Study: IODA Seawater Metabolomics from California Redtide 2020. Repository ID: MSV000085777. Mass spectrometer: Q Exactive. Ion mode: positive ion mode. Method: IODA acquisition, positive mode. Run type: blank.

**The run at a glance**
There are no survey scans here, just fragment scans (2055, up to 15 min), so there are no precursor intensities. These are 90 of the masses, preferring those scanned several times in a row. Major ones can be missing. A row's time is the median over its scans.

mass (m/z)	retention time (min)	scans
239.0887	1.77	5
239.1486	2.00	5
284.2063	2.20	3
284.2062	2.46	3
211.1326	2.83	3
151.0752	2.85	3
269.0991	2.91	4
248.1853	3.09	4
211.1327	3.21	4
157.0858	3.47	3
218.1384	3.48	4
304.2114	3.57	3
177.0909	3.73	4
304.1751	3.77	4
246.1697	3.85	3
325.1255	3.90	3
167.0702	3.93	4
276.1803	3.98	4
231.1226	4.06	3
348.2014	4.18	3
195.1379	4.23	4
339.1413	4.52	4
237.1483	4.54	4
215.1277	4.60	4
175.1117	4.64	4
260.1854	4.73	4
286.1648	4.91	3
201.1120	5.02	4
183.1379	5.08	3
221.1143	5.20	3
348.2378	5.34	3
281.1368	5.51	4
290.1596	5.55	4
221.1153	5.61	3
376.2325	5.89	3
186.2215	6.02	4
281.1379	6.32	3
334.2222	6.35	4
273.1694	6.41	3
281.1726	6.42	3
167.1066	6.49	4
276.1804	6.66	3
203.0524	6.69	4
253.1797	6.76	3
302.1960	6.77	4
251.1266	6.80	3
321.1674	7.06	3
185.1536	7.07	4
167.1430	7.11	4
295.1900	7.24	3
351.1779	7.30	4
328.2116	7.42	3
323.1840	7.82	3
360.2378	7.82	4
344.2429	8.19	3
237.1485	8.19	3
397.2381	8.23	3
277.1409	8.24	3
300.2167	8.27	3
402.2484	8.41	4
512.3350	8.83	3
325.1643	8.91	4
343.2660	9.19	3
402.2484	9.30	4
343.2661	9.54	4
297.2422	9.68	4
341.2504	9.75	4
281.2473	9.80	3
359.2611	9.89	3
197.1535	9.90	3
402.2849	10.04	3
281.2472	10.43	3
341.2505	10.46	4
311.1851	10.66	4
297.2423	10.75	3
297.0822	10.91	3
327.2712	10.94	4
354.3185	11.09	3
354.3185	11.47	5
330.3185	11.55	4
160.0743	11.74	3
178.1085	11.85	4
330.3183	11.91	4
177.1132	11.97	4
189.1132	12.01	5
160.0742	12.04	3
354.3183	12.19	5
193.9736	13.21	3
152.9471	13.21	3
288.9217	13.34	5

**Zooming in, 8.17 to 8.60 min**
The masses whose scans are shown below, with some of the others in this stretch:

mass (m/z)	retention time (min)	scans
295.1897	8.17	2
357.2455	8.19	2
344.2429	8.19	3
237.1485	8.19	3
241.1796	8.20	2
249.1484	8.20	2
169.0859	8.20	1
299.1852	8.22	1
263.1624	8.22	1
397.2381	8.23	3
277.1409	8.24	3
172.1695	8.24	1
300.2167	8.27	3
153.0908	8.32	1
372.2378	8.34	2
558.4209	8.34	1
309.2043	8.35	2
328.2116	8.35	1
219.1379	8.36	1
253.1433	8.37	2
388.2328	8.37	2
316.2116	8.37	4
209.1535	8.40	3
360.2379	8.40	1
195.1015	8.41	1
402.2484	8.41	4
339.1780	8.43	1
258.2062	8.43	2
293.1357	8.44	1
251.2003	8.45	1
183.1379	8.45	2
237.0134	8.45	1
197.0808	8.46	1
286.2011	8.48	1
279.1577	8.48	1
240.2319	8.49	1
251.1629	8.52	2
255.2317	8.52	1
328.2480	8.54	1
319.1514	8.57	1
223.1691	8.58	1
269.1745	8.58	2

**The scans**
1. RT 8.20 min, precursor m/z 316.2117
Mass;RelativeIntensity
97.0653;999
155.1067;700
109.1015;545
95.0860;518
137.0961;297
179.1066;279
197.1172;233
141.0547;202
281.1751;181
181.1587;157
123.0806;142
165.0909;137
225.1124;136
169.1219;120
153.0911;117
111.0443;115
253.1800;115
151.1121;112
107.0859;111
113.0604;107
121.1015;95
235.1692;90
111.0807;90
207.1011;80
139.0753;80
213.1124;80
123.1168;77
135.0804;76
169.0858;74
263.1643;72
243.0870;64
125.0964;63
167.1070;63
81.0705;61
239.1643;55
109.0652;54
C16H30NO5+; most likely C16H26O5 as [M+NH4]+. No structure assigned. (p = 0.98).
Peak formulas, by exact mass:
  m/z 81.0705 C6H9+
  m/z 95.0860 C7H11+
  m/z 97.0653 C6H9O+
  m/z 107.0859 C8H11+
  m/z 109.0652 C7H9O+
  m/z 109.1015 C8H13+
  m/z 111.0443 C6H7O2+
  m/z 111.0807 C7H11O+
  m/z 113.0604 C6H9O2+
  m/z 123.1168 C9H15+
  m/z 125.0964 C8H13O+
  m/z 139.0753 C8H11O2+
  m/z 141.0547 C7H9O3+
  m/z 151.1121 C10H15O+
  m/z 153.0911 C9H13O2+
  m/z 155.1067 C9H15O2+
  m/z 165.0909 C10H13O2+
  m/z 167.1070 C10H15O2+
  m/z 169.0858 C9H13O3+
  m/z 169.1219 C10H17O2+
  m/z 181.1587 C12H21O+
  m/z 197.1172 C11H17O3+
  m/z 213.1124 C11H17O4+
  m/z 235.1692 C15H23O2+
  m/z 239.1643 C14H23O3+ (loss of C2H7NO2)
  m/z 253.1800 C15H25O3+ (loss of CH5NO2)
  m/z 263.1643 C16H23O3+ (loss of 2 H2O + NH3)
  m/z 281.1751 C16H25O4+ (loss of H2O + NH3)

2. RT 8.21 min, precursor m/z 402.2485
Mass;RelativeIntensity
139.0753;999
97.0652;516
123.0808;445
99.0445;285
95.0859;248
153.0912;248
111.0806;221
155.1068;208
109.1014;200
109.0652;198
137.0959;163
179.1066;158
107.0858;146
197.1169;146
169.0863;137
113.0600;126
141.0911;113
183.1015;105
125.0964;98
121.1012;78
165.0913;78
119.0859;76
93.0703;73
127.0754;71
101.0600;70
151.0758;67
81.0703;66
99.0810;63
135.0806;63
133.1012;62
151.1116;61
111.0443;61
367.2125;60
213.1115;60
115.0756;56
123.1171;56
Tentative composition C20H36NO7+. (p = 0.80).
Peak formulas, by exact mass:
  m/z 81.0703 C6H9+
  m/z 93.0703 C7H9+
  m/z 95.0859 C7H11+
  m/z 97.0652 C6H9O+
  m/z 99.0445 C5H7O2+
  m/z 99.0810 C6H11O+
  m/z 101.0600 C5H9O2+
  m/z 107.0858 C8H11+
  m/z 109.0652 C7H9O+
  m/z 109.1014 C8H13+
  m/z 111.0443 C6H7O2+
  m/z 111.0806 C7H11O+
  m/z 113.0600 C6H9O2+
  m/z 115.0756 C6H11O2+
  m/z 119.0859 C9H11+
  m/z 123.1171 C9H15+
  m/z 125.0964 C8H13O+
  m/z 127.0754 C7H11O2+
  m/z 139.0753 C8H11O2+
  m/z 141.0911 C8H13O2+
  m/z 151.0758 C9H11O2+
  m/z 151.1116 C10H15O+
  m/z 153.0912 C9H13O2+
  m/z 155.1068 C9H15O2+
  m/z 165.0913 C10H13O2+
  m/z 169.0863 C9H13O3+
  m/z 179.1066 C11H15O2+
  m/z 183.1015 C10H15O3+
  m/z 197.1169 C11H17O3+
  m/z 367.2125 C20H31O6+ (loss of H2O + NH3)

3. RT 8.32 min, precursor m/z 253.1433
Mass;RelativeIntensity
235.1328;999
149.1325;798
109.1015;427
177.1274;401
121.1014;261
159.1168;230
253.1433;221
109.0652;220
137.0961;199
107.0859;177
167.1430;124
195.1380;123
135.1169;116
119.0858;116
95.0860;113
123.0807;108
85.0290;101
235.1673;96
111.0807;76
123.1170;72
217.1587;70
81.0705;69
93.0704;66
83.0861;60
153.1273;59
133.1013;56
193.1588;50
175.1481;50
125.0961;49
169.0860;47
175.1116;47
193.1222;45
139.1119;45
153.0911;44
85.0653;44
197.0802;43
The ion is C14H21O4+. (p = 1.00).
Peak formulas, by exact mass:
  m/z 81.0705 C6H9+
  m/z 83.0861 C6H11+
  m/z 85.0290 C4H5O2+
  m/z 85.0653 C5H9O+
  m/z 93.0704 C7H9+
  m/z 95.0860 C7H11+
  m/z 107.0859 C8H11+
  m/z 109.0652 C7H9O+
  m/z 109.1015 C8H13+
  m/z 111.0807 C7H11O+
  m/z 119.0858 C9H11+
  m/z 123.1170 C9H15+
  m/z 125.0961 C8H13O+
  m/z 135.1169 C10H15+
  m/z 139.1119 C9H15O+
  m/z 149.1325 C11H17+
  m/z 153.0911 C9H13O2+
  m/z 153.1273 C10H17O+
  m/z 159.1168 C12H15+ (loss of C2H6O4)
  m/z 167.1430 C11H19O+ (loss of C3H2O3)
  m/z 169.0860 C9H13O3+ (loss of C5H8O)
  m/z 175.1116 C12H15O+ (loss of C2H6O3)
  m/z 175.1481 C13H19+ (loss of CH2O4)
  m/z 177.1274 C12H17O+ (loss of C2H4O3)
  m/z 193.1222 C12H17O2+ (loss of C2H4O2)
  m/z 195.1380 C12H19O2+ (loss of C2H2O2)
  m/z 235.1328 C14H19O3+ (loss of H2O)
  m/z 253.1433 C14H21O4+ precursor

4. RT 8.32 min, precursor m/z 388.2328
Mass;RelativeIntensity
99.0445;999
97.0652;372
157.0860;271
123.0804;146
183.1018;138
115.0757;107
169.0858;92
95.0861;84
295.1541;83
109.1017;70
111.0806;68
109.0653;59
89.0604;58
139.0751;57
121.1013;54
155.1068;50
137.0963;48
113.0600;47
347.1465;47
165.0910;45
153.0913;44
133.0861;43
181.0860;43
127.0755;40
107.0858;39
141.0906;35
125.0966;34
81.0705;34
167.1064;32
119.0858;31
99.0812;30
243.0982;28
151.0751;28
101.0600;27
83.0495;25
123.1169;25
Tentative composition C19H34NO7+. (p = 0.59).
Peak formulas, by exact mass:
  m/z 89.0604 C4H9O2+
  m/z 95.0861 C7H11+
  m/z 97.0652 C6H9O+
  m/z 99.0445 C5H7O2+
  m/z 109.0653 C7H9O+
  m/z 109.1017 C8H13+
  m/z 111.0806 C7H11O+
  m/z 113.0600 C6H9O2+
  m/z 115.0757 C6H11O2+
  m/z 127.0755 C7H11O2+
  m/z 139.0751 C8H11O2+
  m/z 153.0913 C9H13O2+
  m/z 155.1068 C9H15O2+
  m/z 157.0860 C8H13O3+
  m/z 165.0910 C10H13O2+
  m/z 169.0858 C9H13O3+
  m/z 181.0860 C10H13O3+
  m/z 183.1018 C10H15O3+
  m/z 295.1541 C16H23O5+

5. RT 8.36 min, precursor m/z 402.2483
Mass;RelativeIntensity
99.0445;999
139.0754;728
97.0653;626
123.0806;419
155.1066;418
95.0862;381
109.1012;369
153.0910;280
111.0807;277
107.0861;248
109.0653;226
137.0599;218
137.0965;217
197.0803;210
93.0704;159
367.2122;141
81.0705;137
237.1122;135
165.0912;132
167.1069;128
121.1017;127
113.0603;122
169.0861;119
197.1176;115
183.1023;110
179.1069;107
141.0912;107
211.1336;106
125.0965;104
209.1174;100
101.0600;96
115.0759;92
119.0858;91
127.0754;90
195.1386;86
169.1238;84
Tentative composition C20H36NO7+. (p = 0.80).
Peak formulas, by exact mass:
  m/z 81.0705 C6H9+
  m/z 93.0704 C7H9+
  m/z 95.0862 C7H11+
  m/z 97.0653 C6H9O+
  m/z 99.0445 C5H7O2+
  m/z 101.0600 C5H9O2+
  m/z 107.0861 C8H11+
  m/z 109.0653 C7H9O+
  m/z 109.1012 C8H13+
  m/z 111.0807 C7H11O+
  m/z 113.0603 C6H9O2+
  m/z 115.0759 C6H11O2+
  m/z 119.0858 C9H11+
  m/z 125.0965 C8H13O+
  m/z 127.0754 C7H11O2+
  m/z 137.0599 C8H9O2+
  m/z 139.0754 C8H11O2+
  m/z 141.0912 C8H13O2+
  m/z 153.0910 C9H13O2+
  m/z 155.1066 C9H15O2+
  m/z 165.0912 C10H13O2+
  m/z 167.1069 C10H15O2+
  m/z 169.0861 C9H13O3+
  m/z 169.1238 C10H17O2+
  m/z 179.1069 C11H15O2+
  m/z 183.1023 C10H15O3+
  m/z 195.1386 C12H19O2+
  m/z 197.1176 C11H17O3+
  m/z 209.1174 C12H17O3+
  m/z 211.1336 C12H19O3+
  m/z 367.2122 C20H31O6+ (loss of H2O + NH3)

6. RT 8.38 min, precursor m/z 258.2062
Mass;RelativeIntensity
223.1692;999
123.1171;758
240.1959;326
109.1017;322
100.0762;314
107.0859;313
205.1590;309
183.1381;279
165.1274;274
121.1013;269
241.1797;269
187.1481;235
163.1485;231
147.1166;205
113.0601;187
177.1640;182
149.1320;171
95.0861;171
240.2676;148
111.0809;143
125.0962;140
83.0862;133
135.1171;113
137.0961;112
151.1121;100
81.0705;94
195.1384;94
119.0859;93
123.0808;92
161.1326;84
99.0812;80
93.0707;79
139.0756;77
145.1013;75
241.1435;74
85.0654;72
The ion is C14H28NO3+. (p = 1.00).
Peak formulas, by exact mass:
  m/z 81.0705 C6H9+
  m/z 83.0862 C6H11+
  m/z 85.0654 C5H9O+
  m/z 93.0707 C7H9+
  m/z 95.0861 C7H11+
  m/z 99.0812 C6H11O+
  m/z 107.0859 C8H11+
  m/z 109.1017 C8H13+
  m/z 111.0809 C7H11O+
  m/z 113.0601 C6H9O2+
  m/z 119.0859 C9H11+
  m/z 123.1171 C9H15+
  m/z 125.0962 C8H13O+
  m/z 135.1171 C10H15+
  m/z 139.0756 C8H11O2+
  m/z 145.1013 C11H13+
  m/z 147.1166 C11H15+
  m/z 149.1320 C11H17+
  m/z 161.1326 C12H17+
  m/z 163.1485 C12H19+
  m/z 165.1274 C11H17O+
  m/z 177.1640 C13H21+
  m/z 183.1381 C11H19O2+ (loss of C3H9NO)
  m/z 187.1481 C14H19+
  m/z 195.1384 C12H19O2+
  m/z 205.1590 C14H21O+ (loss of 2 H2O + NH3)
  m/z 223.1692 C14H23O2+ (loss of H2O + NH3)
  m/z 240.1959 C14H26NO2+ (loss of H2O)
  m/z 241.1797 C14H25O3+ (loss of NH3)

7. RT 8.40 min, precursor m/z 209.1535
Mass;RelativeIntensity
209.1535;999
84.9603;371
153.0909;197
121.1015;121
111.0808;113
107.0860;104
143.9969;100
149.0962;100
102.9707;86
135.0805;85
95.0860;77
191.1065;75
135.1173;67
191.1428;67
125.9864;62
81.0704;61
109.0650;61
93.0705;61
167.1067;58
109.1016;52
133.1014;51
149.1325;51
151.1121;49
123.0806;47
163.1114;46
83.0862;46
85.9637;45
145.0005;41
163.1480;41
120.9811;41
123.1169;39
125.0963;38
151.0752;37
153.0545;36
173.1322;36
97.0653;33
C13H21O2+; most likely C13H20O2 as [M+H]+. No structure assigned. (p = 0.84).
Peak formulas, by exact mass:
  m/z 81.0704 C6H9+
  m/z 83.0862 C6H11+
  m/z 93.0705 C7H9+
  m/z 95.0860 C7H11+
  m/z 97.0653 C6H9O+
  m/z 107.0860 C8H11+
  m/z 109.0650 C7H9O+
  m/z 109.1016 C8H13+
  m/z 111.0808 C7H11O+ (loss of C6H10O)
  m/z 123.1169 C9H15+ (loss of C4H6O2)
  m/z 125.0963 C8H13O+ (loss of C5H8O)
  m/z 135.1173 C10H15+ (loss of C3H6O2)
  m/z 149.0962 C10H13O+ (loss of C3H8O)
  m/z 149.1325 C11H17+ (loss of C2H4O2)
  m/z 151.0752 C9H11O2+ (loss of C4H10)
  m/z 151.1121 C10H15O+ (loss of C3H6O)
  m/z 153.0909 C9H13O2+ (loss of C4H8)
  m/z 163.1114 C11H15O+ (loss of C2H6O)
  m/z 163.1480 C12H19+ (loss of CH2O2)
  m/z 167.1067 C10H15O2+ (loss of C3H6)
  m/z 173.1322 C13H17+ (loss of 2 H2O)
  m/z 191.1428 C13H19O+ (loss of H2O)
  m/z 209.1535 C13H21O2+ precursor
Structure candidates for C13H20O2 [M+H]+, most likely first:
  CC(=O)C=CC12OC1(C)CCCC2(C)C, p=0.12
  not listed, p=0.88

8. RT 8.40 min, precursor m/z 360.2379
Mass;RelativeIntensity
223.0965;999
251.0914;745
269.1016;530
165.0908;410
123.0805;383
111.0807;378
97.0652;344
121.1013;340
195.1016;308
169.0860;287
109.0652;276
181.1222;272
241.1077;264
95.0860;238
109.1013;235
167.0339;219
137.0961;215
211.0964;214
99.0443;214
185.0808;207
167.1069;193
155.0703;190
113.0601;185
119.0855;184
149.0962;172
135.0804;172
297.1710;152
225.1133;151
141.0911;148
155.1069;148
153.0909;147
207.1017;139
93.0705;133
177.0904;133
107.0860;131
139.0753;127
Tentative composition C18H34NO6+. (p = 0.56).
Peak formulas, by exact mass:
  m/z 93.0705 C7H9+
  m/z 95.0860 C7H11+
  m/z 97.0652 C6H9O+
  m/z 99.0443 C5H7O2+
  m/z 107.0860 C8H11+
  m/z 109.0652 C7H9O+
  m/z 109.1013 C8H13+
  m/z 111.0807 C7H11O+
  m/z 113.0601 C6H9O2+
  m/z 119.0855 C9H11+
  m/z 139.0753 C8H11O2+
  m/z 141.0911 C8H13O2+
  m/z 149.0962 C10H13O+
  m/z 153.0909 C9H13O2+
  m/z 155.0703 C8H11O3+
  m/z 155.1069 C9H15O2+
  m/z 165.0908 C10H13O2+
  m/z 167.0339 C8H7O4+
  m/z 167.1069 C10H15O2+
  m/z 169.0860 C9H13O3+
  m/z 181.1222 C11H17O2+
  m/z 185.0808 C9H13O4+
  m/z 195.1016 C11H15O3+
  m/z 297.1710 C16H25O5+

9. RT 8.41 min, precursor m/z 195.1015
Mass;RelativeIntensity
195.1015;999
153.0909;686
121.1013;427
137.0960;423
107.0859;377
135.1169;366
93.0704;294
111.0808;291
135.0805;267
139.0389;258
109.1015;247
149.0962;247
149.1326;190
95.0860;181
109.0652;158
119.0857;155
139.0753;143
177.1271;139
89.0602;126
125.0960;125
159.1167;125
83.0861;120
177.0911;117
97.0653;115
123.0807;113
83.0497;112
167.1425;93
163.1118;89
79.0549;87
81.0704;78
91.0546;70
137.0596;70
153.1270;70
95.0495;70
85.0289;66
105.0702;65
The ion is C11H15O3+. (p = 1.00).
Peak formulas, by exact mass:
  m/z 79.0549 C6H7+
  m/z 81.0704 C6H9+
  m/z 83.0497 C5H7O+
  m/z 83.0861 C6H11+
  m/z 85.0289 C4H5O2+
  m/z 91.0546 C7H7+
  m/z 93.0704 C7H9+
  m/z 95.0495 C6H7O+
  m/z 95.0860 C7H11+
  m/z 97.0653 C6H9O+ (loss of C5H6O2)
  m/z 105.0702 C8H9+ (loss of C3H6O3)
  m/z 107.0859 C8H11+ (loss of C3H4O3)
  m/z 109.0652 C7H9O+ (loss of C4H6O2)
  m/z 109.1015 C8H13+ (loss of C3H2O3)
  m/z 111.0808 C7H11O+ (loss of C4H4O2)
  m/z 119.0857 C9H11+ (loss of C2H4O3)
  m/z 125.0960 C8H13O+ (loss of C3H2O2)
  m/z 137.0596 C8H9O2+ (loss of C3H6O)
  m/z 139.0389 C7H7O3+ (loss of C4H8)
  m/z 139.0753 C8H11O2+ (loss of C3H4O)
  m/z 149.0962 C10H13O+ (loss of CH2O2)
  m/z 153.0909 C9H13O2+ (loss of C2H2O)
  m/z 177.0911 C11H13O2+ (loss of H2O)
  m/z 195.1015 C11H15O3+ precursor

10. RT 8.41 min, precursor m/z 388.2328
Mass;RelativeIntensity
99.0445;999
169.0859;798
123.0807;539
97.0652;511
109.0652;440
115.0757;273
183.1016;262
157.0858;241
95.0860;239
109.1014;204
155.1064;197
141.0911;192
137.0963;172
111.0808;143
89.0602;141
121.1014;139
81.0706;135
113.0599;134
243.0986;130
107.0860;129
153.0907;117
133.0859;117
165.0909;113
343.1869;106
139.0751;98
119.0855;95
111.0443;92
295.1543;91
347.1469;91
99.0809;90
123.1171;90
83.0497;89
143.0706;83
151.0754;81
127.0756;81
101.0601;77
Tentative composition C19H34NO7+. (p = 0.59).
Peak formulas, by exact mass:
  m/z 81.0706 C6H9+
  m/z 83.0497 C5H7O+
  m/z 89.0602 C4H9O2+
  m/z 95.0860 C7H11+
  m/z 97.0652 C6H9O+
  m/z 99.0445 C5H7O2+
  m/z 99.0809 C6H11O+
  m/z 101.0601 C5H9O2+
  m/z 107.0860 C8H11+
  m/z 109.0652 C7H9O+
  m/z 109.1014 C8H13+
  m/z 111.0443 C6H7O2+
  m/z 111.0808 C7H11O+
  m/z 113.0599 C6H9O2+
  m/z 115.0757 C6H11O2+
  m/z 119.0855 C9H11+
  m/z 123.1171 C9H15+
  m/z 127.0756 C7H11O2+
  m/z 139.0751 C8H11O2+
  m/z 141.0911 C8H13O2+
  m/z 143.0706 C7H11O3+
  m/z 151.0754 C9H11O2+
  m/z 153.0907 C9H13O2+
  m/z 155.1064 C9H15O2+
  m/z 157.0858 C8H13O3+
  m/z 165.0909 C10H13O2+
  m/z 169.0859 C9H13O3+
  m/z 183.1016 C10H15O3+
  m/z 295.1543 C16H23O5+

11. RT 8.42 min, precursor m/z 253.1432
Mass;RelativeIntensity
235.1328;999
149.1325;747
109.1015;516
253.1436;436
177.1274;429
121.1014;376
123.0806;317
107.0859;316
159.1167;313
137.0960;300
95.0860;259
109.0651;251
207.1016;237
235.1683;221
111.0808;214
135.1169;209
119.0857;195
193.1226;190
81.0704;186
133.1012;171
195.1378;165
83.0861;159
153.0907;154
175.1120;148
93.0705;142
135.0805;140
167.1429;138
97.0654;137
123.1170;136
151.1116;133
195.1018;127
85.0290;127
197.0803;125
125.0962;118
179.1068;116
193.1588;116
The ion is C14H21O4+. (p = 1.00).
Peak formulas, by exact mass:
  m/z 81.0704 C6H9+
  m/z 83.0861 C6H11+
  m/z 85.0290 C4H5O2+
  m/z 93.0705 C7H9+
  m/z 95.0860 C7H11+
  m/z 97.0654 C6H9O+
  m/z 107.0859 C8H11+
  m/z 109.0651 C7H9O+
  m/z 109.1015 C8H13+
  m/z 111.0808 C7H11O+
  m/z 119.0857 C9H11+
  m/z 123.1170 C9H15+
  m/z 125.0962 C8H13O+
  m/z 135.1169 C10H15+
  m/z 149.1325 C11H17+
  m/z 151.1116 C10H15O+
  m/z 153.0907 C9H13O2+
  m/z 159.1167 C12H15+ (loss of C2H6O4)
  m/z 167.1429 C11H19O+ (loss of C3H2O3)
  m/z 175.1120 C12H15O+ (loss of C2H6O3)
  m/z 177.1274 C12H17O+ (loss of C2H4O3)
  m/z 179.1068 C11H15O2+ (loss of C3H6O2)
  m/z 193.1226 C12H17O2+ (loss of C2H4O2)
  m/z 195.1018 C11H15O3+ (loss of C3H6O)
  m/z 195.1378 C12H19O2+ (loss of C2H2O2)
  m/z 207.1016 C12H15O3+ (loss of C2H6O)
  m/z 235.1328 C14H19O3+ (loss of H2O)
  m/z 253.1436 C14H21O4+ precursor

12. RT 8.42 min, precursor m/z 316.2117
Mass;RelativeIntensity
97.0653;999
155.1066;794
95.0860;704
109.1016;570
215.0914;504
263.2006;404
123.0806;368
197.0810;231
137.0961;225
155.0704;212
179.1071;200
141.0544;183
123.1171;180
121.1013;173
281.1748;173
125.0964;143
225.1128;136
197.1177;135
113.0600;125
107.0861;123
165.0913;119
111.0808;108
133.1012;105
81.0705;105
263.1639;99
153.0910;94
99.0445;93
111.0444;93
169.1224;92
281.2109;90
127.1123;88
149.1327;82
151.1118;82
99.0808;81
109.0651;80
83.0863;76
C16H30NO5+; most likely C16H26O5 as [M+NH4]+. No structure assigned. (p = 0.97).
Peak formulas, by exact mass:
  m/z 81.0705 C6H9+
  m/z 83.0863 C6H11+
  m/z 95.0860 C7H11+
  m/z 97.0653 C6H9O+
  m/z 99.0445 C5H7O2+
  m/z 99.0808 C6H11O+
  m/z 107.0861 C8H11+
  m/z 109.0651 C7H9O+
  m/z 109.1016 C8H13+
  m/z 111.0444 C6H7O2+
  m/z 111.0808 C7H11O+
  m/z 113.0600 C6H9O2+
  m/z 123.1171 C9H15+
  m/z 125.0964 C8H13O+
  m/z 127.1123 C8H15O+
  m/z 141.0544 C7H9O3+
  m/z 149.1327 C11H17+
  m/z 151.1118 C10H15O+
  m/z 153.0910 C9H13O2+
  m/z 155.0704 C8H11O3+
  m/z 155.1066 C9H15O2+
  m/z 165.0913 C10H13O2+
  m/z 169.1224 C10H17O2+
  m/z 197.1177 C11H17O3+
  m/z 215.0914 C10H15O5+
  m/z 263.1639 C16H23O3+ (loss of 2 H2O + NH3)
  m/z 281.1748 C16H25O4+ (loss of H2O + NH3)

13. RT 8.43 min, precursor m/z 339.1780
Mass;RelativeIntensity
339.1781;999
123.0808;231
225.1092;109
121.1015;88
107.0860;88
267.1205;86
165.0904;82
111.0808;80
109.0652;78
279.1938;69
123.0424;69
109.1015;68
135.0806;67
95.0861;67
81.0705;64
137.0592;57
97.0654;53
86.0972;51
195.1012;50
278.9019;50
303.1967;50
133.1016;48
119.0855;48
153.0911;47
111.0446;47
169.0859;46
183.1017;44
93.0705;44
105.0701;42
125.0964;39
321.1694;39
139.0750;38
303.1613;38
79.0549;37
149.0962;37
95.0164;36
Losses from the precursor: H2O to 321.1694. Low-mass fragments fit 125.0964 C8H13O+, 119.0855 C9H11+, 111.0808 C7H11O+, 111.0446 C6H7O2+, 109.1015 C8H13+, 109.0652 C7H9O+, 107.0860 C8H11+, 105.0701 C8H9+, 97.0654 C6H9O+, 95.0861 C7H11+, 93.0705 C7H9+, 86.0972 C5H12N+, 81.0705 C6H9+, 79.0549 C6H7+. Commonly read as 86.0972 (leucine or isoleucine immonium), though other structures fit.

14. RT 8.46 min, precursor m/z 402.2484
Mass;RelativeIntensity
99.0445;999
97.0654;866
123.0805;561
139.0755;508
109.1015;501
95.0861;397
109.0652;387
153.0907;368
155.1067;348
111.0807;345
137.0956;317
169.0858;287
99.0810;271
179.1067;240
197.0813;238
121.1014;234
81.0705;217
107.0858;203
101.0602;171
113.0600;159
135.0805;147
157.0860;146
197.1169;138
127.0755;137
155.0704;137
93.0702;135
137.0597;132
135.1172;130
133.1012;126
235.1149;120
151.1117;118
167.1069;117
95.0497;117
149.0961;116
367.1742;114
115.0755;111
Tentative composition C20H36NO7+. (p = 0.80).
Peak formulas, by exact mass:
  m/z 81.0705 C6H9+
  m/z 93.0702 C7H9+
  m/z 95.0497 C6H7O+
  m/z 95.0861 C7H11+
  m/z 97.0654 C6H9O+
  m/z 99.0445 C5H7O2+
  m/z 99.0810 C6H11O+
  m/z 101.0602 C5H9O2+
  m/z 107.0858 C8H11+
  m/z 109.0652 C7H9O+
  m/z 109.1015 C8H13+
  m/z 111.0807 C7H11O+
  m/z 113.0600 C6H9O2+
  m/z 115.0755 C6H11O2+
  m/z 127.0755 C7H11O2+
  m/z 135.1172 C10H15+
  m/z 137.0597 C8H9O2+
  m/z 139.0755 C8H11O2+
  m/z 149.0961 C10H13O+
  m/z 151.1117 C10H15O+
  m/z 153.0907 C9H13O2+
  m/z 155.0704 C8H11O3+
  m/z 155.1067 C9H15O2+
  m/z 157.0860 C8H13O3+
  m/z 167.1069 C10H15O2+
  m/z 169.0858 C9H13O3+
  m/z 179.1067 C11H15O2+
  m/z 197.0813 C10H13O4+

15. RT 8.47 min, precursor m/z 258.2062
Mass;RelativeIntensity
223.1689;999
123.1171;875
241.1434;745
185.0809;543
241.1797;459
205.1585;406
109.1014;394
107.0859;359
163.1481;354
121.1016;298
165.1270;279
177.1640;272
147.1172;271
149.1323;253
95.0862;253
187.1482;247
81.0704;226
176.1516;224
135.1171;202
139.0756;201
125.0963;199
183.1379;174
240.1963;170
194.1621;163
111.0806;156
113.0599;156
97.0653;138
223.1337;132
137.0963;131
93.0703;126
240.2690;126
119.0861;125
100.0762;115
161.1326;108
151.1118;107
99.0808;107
C14H28NO3+; most likely C14H24O3 as [M+NH4]+. No structure assigned. (p = 0.96).
Peak formulas, by exact mass:
  m/z 81.0704 C6H9+
  m/z 93.0703 C7H9+
  m/z 95.0862 C7H11+
  m/z 97.0653 C6H9O+
  m/z 99.0808 C6H11O+
  m/z 107.0859 C8H11+
  m/z 109.1014 C8H13+
  m/z 111.0806 C7H11O+
  m/z 113.0599 C6H9O2+
  m/z 119.0861 C9H11+
  m/z 123.1171 C9H15+
  m/z 125.0963 C8H13O+
  m/z 135.1171 C10H15+
  m/z 139.0756 C8H11O2+
  m/z 147.1172 C11H15+
  m/z 149.1323 C11H17+
  m/z 161.1326 C12H17+
  m/z 163.1481 C12H19+
  m/z 165.1270 C11H17O+
  m/z 177.1640 C13H21+
  m/z 183.1379 C11H19O2+ (loss of C3H9NO)
  m/z 187.1482 C14H19+
  m/z 205.1585 C14H21O+ (loss of 2 H2O + NH3)
  m/z 240.1963 C14H26NO2+ (loss of H2O)
  m/z 241.1797 C14H25O3+ (loss of NH3)

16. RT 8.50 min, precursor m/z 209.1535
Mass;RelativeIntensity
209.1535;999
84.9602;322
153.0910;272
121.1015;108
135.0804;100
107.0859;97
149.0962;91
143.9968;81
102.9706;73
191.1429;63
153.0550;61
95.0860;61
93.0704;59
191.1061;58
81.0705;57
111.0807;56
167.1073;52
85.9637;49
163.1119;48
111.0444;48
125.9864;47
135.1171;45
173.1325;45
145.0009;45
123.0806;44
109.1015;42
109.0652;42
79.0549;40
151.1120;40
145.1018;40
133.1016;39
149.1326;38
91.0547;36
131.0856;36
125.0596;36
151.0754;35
The ion is C13H21O2+. (p = 1.00).
Peak formulas, by exact mass:
  m/z 79.0549 C6H7+
  m/z 81.0705 C6H9+
  m/z 91.0547 C7H7+
  m/z 93.0704 C7H9+
  m/z 95.0860 C7H11+
  m/z 107.0859 C8H11+
  m/z 109.0652 C7H9O+
  m/z 109.1015 C8H13+
  m/z 111.0444 C6H7O2+ (loss of C7H14)
  m/z 111.0807 C7H11O+ (loss of C6H10O)
  m/z 125.0596 C7H9O2+ (loss of C6H12)
  m/z 131.0856 C10H11+
  m/z 135.1171 C10H15+ (loss of C3H6O2)
  m/z 145.1018 C11H13+
  m/z 149.0962 C10H13O+ (loss of C3H8O)
  m/z 149.1326 C11H17+ (loss of C2H4O2)
  m/z 151.0754 C9H11O2+ (loss of C4H10)
  m/z 151.1120 C10H15O+ (loss of C3H6O)
  m/z 153.0910 C9H13O2+ (loss of C4H8)
  m/z 163.1119 C11H15O+ (loss of C2H6O)
  m/z 167.1073 C10H15O2+ (loss of C3H6)
  m/z 173.1325 C13H17+ (loss of 2 H2O)
  m/z 191.1429 C13H19O+ (loss of H2O)
  m/z 209.1535 C13H21O2+ precursor

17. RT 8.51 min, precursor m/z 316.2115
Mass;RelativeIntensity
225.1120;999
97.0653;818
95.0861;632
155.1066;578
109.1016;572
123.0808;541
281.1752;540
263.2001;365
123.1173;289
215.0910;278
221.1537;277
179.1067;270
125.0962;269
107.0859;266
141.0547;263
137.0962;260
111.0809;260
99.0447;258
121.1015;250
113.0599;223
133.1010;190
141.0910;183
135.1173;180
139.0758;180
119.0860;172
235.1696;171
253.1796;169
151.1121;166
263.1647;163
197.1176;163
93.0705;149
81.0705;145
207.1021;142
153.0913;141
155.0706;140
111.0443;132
C16H30NO5+; most likely C16H26O5 as [M+NH4]+. No structure assigned. (p = 0.96).
Peak formulas, by exact mass:
  m/z 81.0705 C6H9+
  m/z 93.0705 C7H9+
  m/z 95.0861 C7H11+
  m/z 97.0653 C6H9O+
  m/z 99.0447 C5H7O2+
  m/z 107.0859 C8H11+
  m/z 109.1016 C8H13+
  m/z 111.0443 C6H7O2+
  m/z 111.0809 C7H11O+
  m/z 113.0599 C6H9O2+
  m/z 119.0860 C9H11+
  m/z 123.1173 C9H15+
  m/z 125.0962 C8H13O+
  m/z 135.1173 C10H15+
  m/z 139.0758 C8H11O2+
  m/z 141.0547 C7H9O3+
  m/z 141.0910 C8H13O2+
  m/z 151.1121 C10H15O+
  m/z 153.0913 C9H13O2+
  m/z 155.0706 C8H11O3+
  m/z 155.1066 C9H15O2+
  m/z 197.1176 C11H17O3+
  m/z 221.1537 C14H21O2+
  m/z 235.1696 C15H23O2+
  m/z 253.1796 C15H25O3+ (loss of CH5NO2)
  m/z 263.1647 C16H23O3+ (loss of 2 H2O + NH3)
  m/z 281.1752 C16H25O4+ (loss of H2O + NH3)

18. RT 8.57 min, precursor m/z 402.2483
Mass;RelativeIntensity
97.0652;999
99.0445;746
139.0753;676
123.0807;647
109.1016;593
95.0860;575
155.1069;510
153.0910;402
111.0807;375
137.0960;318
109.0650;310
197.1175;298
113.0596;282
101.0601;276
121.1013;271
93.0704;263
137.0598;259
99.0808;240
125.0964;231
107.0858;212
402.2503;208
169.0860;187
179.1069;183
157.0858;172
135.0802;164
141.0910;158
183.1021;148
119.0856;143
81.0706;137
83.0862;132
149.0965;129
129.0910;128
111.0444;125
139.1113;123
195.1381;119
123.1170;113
Tentative composition C20H36NO7+. (p = 0.80).
Peak formulas, by exact mass:
  m/z 81.0706 C6H9+
  m/z 83.0862 C6H11+
  m/z 93.0704 C7H9+
  m/z 95.0860 C7H11+
  m/z 97.0652 C6H9O+
  m/z 99.0445 C5H7O2+
  m/z 99.0808 C6H11O+
  m/z 101.0601 C5H9O2+
  m/z 107.0858 C8H11+
  m/z 109.0650 C7H9O+
  m/z 109.1016 C8H13+
  m/z 111.0444 C6H7O2+
  m/z 111.0807 C7H11O+
  m/z 113.0596 C6H9O2+
  m/z 119.0856 C9H11+
  m/z 123.1170 C9H15+
  m/z 125.0964 C8H13O+
  m/z 129.0910 C7H13O2+
  m/z 137.0598 C8H9O2+
  m/z 139.0753 C8H11O2+
  m/z 139.1113 C9H15O+
  m/z 141.0910 C8H13O2+
  m/z 149.0965 C10H13O+
  m/z 153.0910 C9H13O2+
  m/z 155.1069 C9H15O2+
  m/z 157.0858 C8H13O3+
  m/z 169.0860 C9H13O3+
  m/z 179.1069 C11H15O2+
  m/z 183.1021 C10H15O3+
  m/z 195.1381 C12H19O2+
  m/z 197.1175 C11H17O3+
  m/z 402.2503 C20H36NO7+ precursor

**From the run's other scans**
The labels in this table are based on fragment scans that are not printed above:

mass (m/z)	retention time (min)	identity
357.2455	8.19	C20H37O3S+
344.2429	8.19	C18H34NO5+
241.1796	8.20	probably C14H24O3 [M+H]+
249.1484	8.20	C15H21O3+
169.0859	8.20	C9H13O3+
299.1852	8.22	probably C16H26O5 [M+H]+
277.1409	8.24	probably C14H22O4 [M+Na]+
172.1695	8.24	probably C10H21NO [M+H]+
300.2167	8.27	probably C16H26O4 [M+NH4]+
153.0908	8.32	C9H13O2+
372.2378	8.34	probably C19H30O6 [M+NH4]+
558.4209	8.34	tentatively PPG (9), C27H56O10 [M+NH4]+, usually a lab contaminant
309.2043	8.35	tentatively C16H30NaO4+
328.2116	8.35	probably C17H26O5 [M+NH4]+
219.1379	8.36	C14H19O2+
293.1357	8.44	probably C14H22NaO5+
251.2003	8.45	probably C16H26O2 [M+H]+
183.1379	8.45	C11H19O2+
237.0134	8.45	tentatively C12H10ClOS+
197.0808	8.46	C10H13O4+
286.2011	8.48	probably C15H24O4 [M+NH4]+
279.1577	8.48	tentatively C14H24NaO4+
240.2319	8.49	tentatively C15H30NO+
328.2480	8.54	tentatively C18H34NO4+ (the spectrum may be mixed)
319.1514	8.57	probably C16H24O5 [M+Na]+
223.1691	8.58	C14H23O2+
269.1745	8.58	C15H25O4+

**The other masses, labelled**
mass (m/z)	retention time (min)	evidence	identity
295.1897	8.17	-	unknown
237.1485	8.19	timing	probably [M+H-H2O]+ of the molecule that gives 277.1409 (C14H22O4)
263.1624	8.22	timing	probably [M+Na]+ of the molecule that gives 241.1796 (C14H24O3)
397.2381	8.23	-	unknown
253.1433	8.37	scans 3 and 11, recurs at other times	C14H21O4+ (perhaps background, or a peak's tail)
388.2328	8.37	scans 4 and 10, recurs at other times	tentatively C19H34NO7+ (perhaps background, or a peak's tail)
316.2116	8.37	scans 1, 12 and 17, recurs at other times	probably C16H26O5 [M+NH4]+ (perhaps background, or a peak's tail)
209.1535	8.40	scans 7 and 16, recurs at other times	probably C13H20O2 [M+H]+ (perhaps background, or a peak's tail)
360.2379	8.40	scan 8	tentatively C18H34NO6+
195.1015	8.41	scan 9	C11H15O3+
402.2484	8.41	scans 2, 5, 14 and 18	tentatively C20H36NO7+
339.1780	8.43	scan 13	unknown
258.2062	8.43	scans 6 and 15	probably C14H24O3 [M+NH4]+
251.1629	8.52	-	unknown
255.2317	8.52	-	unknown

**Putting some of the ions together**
- At 8.20 min, 2 masses probably come from one molecule, C14H24O3: 241.1796 [M+H]+ and 263.1624 [M+Na]+.
- At 8.24 min, 2 masses probably come from one molecule, C14H22O4: 277.1409 [M+Na]+ and 237.1485 [M+H-H2O]+.